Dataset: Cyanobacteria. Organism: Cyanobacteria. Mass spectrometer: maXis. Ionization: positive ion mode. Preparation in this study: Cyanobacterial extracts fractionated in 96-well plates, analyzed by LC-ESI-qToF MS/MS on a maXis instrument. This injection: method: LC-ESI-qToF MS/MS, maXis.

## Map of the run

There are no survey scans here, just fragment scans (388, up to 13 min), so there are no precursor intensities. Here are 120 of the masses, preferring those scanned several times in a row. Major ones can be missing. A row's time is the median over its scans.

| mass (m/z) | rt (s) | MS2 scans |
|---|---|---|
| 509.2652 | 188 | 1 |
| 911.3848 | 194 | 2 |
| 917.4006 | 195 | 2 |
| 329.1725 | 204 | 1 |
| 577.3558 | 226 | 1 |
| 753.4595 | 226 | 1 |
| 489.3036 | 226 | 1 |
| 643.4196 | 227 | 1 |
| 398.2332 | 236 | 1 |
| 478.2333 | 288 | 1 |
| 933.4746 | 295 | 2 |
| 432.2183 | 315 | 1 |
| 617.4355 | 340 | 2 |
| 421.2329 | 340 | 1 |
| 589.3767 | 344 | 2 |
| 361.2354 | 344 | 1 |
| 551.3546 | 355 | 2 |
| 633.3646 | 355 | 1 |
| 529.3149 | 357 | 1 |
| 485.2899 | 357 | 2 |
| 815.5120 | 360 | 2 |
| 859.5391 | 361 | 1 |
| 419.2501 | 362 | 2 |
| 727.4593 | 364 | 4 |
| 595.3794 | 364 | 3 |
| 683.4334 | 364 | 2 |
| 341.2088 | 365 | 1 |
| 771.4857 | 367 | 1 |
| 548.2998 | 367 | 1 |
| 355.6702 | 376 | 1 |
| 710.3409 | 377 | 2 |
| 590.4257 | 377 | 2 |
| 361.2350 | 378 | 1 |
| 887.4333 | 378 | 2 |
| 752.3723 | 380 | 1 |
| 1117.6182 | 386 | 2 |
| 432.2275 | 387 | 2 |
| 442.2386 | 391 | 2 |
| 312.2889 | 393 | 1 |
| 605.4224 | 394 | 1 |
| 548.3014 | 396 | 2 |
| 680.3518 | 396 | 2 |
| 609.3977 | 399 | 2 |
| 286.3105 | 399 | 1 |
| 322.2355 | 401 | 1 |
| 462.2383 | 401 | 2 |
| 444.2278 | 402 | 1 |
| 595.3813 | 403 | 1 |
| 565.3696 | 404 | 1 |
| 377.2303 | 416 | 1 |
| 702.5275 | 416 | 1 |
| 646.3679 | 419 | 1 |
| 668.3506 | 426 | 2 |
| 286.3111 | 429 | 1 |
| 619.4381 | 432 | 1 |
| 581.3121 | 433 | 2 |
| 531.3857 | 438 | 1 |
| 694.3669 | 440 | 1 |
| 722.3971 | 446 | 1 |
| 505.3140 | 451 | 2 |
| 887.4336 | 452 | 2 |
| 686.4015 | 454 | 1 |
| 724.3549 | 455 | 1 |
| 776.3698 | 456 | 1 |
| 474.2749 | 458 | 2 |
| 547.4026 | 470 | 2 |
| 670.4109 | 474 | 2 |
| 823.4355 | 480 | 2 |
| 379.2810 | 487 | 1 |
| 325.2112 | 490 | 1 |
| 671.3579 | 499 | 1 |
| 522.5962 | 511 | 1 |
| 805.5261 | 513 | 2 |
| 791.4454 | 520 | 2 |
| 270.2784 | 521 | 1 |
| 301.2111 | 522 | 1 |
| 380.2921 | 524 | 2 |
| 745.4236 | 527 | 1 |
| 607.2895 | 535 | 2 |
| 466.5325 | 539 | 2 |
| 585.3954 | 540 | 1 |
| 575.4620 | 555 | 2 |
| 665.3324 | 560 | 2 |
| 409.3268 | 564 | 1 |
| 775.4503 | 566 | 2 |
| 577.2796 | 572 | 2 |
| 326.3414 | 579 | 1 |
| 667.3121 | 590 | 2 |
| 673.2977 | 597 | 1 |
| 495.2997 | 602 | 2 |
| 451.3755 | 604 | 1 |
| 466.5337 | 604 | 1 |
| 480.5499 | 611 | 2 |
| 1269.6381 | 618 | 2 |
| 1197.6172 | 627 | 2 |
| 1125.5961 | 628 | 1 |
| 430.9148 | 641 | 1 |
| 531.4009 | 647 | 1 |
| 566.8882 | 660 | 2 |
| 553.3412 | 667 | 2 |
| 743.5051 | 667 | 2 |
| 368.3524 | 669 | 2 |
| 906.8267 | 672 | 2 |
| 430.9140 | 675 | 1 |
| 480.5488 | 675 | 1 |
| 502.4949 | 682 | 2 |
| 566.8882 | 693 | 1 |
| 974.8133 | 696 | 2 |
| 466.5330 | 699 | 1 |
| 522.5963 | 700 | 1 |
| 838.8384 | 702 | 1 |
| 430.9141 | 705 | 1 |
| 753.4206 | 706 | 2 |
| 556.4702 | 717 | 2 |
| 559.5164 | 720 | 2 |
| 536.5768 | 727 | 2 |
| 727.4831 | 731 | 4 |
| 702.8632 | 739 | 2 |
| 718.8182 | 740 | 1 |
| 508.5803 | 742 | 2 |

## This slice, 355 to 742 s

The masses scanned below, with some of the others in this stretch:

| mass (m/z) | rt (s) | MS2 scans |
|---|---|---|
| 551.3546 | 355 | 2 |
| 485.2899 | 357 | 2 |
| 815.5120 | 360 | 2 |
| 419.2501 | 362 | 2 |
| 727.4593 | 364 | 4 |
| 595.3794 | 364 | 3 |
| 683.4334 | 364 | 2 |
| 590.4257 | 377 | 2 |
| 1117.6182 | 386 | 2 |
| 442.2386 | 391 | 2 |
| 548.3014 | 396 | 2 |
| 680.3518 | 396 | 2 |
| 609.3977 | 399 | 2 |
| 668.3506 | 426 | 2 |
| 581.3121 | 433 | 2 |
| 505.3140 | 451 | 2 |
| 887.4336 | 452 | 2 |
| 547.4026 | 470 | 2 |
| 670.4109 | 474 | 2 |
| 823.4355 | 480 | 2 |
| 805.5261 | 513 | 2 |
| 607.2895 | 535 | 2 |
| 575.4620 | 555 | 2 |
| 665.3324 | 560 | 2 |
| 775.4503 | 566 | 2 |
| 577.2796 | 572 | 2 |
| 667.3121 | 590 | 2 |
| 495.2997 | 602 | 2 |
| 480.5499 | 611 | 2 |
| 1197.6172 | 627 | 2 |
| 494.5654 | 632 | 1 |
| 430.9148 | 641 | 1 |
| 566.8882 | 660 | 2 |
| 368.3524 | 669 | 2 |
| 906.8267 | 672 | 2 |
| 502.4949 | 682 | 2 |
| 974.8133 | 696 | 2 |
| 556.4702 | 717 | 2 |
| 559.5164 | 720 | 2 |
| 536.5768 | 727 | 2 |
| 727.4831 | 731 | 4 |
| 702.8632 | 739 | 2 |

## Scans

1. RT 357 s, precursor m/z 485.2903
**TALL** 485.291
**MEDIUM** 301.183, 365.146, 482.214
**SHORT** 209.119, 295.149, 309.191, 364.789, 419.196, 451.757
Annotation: Best ion formula, uncertain: C22H46O9P+. This scan alone may not settle the call.

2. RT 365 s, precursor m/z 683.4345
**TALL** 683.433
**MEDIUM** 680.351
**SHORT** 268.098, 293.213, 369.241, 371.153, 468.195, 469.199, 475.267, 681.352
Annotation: Best ion formula, uncertain: C35H64NaO11+. Another ion of the same compound would help confirm this.

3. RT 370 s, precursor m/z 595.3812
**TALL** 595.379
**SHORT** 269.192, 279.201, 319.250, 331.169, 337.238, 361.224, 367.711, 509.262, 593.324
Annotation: Best ion formula, uncertain: C31H56NaO9+. Another ion of the same compound would help confirm this.

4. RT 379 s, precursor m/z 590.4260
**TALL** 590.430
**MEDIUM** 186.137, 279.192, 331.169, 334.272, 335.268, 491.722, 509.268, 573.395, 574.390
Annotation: Best ion formula, uncertain: C31H60NO9+. This scan alone may not settle the call.

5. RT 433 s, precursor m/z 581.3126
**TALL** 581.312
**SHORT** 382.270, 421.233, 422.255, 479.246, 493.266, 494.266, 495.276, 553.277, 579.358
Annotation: Likely formula C35H40N4O4 ([M+H]+, ion C35H41N4O4+). This scan alone may not settle the call.
Fragment ions: 479.246 = C30H31N4O2+; 494.266 = C33H36NO3+; 495.276 = C31H35N4O2+; 553.277 = C33H37N4O4+; 581.312 = precursor

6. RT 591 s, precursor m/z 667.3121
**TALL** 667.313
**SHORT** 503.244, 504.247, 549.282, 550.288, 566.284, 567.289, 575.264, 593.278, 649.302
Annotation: Likely formula C38H42N4O7 ([M+H]+, ion C38H43N4O7+). Likely class: Tetrapyrroles and derivatives.
Chance of each structure for C38H42N4O7 [M+H]+: 0.44 C=Cc1c(C)c2cc3nc(c4c5nc(cc6[nH]c(cc1[nH]2)c(C)c6CC)C(C)=C5C(=O)OC4(O)C(=O)OCC)C(CCC(=O)OCC)C3C; 0.06 COC(=O)CCC1=C(C)C2=NC1=CC1=NC(=Cc3[nH]c(c(=C(C)O)c3C)=CC3=NC(=C2)C(CCC(=O)OC)=C3C)C(C)=C1CCC(=O)OC; 0.04 CCOC(=O)CC(O)=c1c(C)c2[nH]c1=CC1=NC(=CC3=NC(=CC4=NC(=C2)C(C)=C4CCC(=O)OC)C(CCC(=O)OC)=C3C)C(C)=C1C; 0.46 other
Fragment ions: 567.289 = C35H39N2O5+; 575.264 = C35H35N4O4+; 593.278 = C35H37N4O5+; 649.302 = C38H41N4O6+; 667.313 = precursor

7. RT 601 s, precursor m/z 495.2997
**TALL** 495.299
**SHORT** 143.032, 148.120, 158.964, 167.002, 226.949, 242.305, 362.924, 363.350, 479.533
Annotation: The ion is C29H45NaO3P+. Another ion of the same compound would help confirm this.

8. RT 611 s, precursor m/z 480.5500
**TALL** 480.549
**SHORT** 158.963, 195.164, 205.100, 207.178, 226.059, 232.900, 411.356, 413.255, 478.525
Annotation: Best ion formula, uncertain: C33H70N+. This scan alone may not settle the call.

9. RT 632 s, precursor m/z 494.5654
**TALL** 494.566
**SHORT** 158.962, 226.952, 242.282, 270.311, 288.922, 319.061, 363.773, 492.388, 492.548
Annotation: Best ion formula, uncertain: C34H72N+. This scan alone may not settle the call.

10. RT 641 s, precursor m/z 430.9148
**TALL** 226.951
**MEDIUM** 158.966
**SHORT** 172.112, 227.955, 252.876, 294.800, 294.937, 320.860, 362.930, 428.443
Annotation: Reads as salt cluster ion.

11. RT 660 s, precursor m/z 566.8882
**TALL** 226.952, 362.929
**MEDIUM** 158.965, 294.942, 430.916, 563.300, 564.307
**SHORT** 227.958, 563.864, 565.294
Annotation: Reads as salt cluster ion.

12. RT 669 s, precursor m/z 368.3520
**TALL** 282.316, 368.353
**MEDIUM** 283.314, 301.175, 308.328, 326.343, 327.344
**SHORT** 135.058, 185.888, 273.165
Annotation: Best ion formula, uncertain: C23H46NO2+.
Fragment ions: 282.316 = C19H40N+; 308.328 = C21H42N+; 326.343 = C21H44NO+

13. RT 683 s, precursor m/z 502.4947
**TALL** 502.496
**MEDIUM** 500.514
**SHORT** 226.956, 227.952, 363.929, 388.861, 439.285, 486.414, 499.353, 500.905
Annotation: Best ion formula, uncertain: C32H65NNaO+. Another ion of the same compound would help confirm this.

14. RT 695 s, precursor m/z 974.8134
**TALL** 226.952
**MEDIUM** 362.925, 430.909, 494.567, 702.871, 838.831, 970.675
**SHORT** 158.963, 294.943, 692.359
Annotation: Best ion formula, uncertain: C63H108NO6+. Some main peaks are unassigned, so the spectrum may be mixed.

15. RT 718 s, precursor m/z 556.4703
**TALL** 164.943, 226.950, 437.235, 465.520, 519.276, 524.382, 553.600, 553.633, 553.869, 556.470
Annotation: Best ion formula, uncertain: C34H63NNaO3+. Another ion of the same compound would help confirm this. Some main peaks are unassigned, so the spectrum may be mixed.

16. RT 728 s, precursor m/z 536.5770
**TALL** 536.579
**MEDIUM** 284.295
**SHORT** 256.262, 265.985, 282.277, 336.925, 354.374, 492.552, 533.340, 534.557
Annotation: Best ion formula, uncertain: C36H74NO+. This scan alone may not settle the call.

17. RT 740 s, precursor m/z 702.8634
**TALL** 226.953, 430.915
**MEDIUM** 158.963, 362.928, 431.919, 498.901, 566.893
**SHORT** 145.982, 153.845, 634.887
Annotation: Reads as salt cluster ion.

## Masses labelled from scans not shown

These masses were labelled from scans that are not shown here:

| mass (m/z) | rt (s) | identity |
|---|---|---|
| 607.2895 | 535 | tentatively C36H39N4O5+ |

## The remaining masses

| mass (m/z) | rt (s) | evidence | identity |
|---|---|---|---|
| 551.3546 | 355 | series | likely an ethoxylated polymer, one of a series with steps of C2H4O |
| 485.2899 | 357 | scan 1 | tentatively C22H46O9P+ |
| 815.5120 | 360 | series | likely an ethoxylated polymer, one of a series with steps of C2H4O |
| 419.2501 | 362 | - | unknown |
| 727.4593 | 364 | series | likely an ethoxylated polymer, one of a series with steps of C2H4O |
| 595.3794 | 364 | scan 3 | tentatively C31H56NaO9+, in a PEG-type series, so probably a contaminant |
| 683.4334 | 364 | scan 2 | tentatively C35H64NaO11+, in a PEG-type series, so probably a contaminant |
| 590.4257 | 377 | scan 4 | tentatively C31H60NO9+ |
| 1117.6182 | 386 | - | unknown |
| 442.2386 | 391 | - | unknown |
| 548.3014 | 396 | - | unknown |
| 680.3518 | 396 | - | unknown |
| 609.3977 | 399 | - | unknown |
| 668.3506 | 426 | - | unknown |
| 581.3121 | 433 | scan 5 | probably C35H40N4O4 [M+H]+ |
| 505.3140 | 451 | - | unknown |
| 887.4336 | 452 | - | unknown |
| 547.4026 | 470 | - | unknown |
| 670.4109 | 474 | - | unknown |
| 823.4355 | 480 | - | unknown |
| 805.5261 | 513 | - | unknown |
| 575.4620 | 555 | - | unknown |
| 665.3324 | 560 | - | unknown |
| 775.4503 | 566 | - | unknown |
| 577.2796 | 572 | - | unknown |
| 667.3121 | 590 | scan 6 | probably C38H42N4O7 [M+H]+ |
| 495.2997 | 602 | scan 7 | probably C29H45NaO3P+ |
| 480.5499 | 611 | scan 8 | tentatively C33H70N+ |
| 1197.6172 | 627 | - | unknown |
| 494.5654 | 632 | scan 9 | tentatively C34H72N+ |
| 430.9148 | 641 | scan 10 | probably a salt cluster ion |
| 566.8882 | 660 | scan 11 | probably a salt cluster ion |
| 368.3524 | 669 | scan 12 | tentatively C23H46NO2+ |
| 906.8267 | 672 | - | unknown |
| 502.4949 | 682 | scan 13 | tentatively C32H65NNaO+ |
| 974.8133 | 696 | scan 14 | tentatively C63H108NO6+ (the spectrum may be mixed) |
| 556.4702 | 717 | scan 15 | tentatively C34H63NNaO3+ (the spectrum may be mixed) |
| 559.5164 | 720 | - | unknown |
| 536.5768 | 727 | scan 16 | tentatively C36H74NO+ |
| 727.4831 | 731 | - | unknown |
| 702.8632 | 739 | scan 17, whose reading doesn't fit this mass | unknown |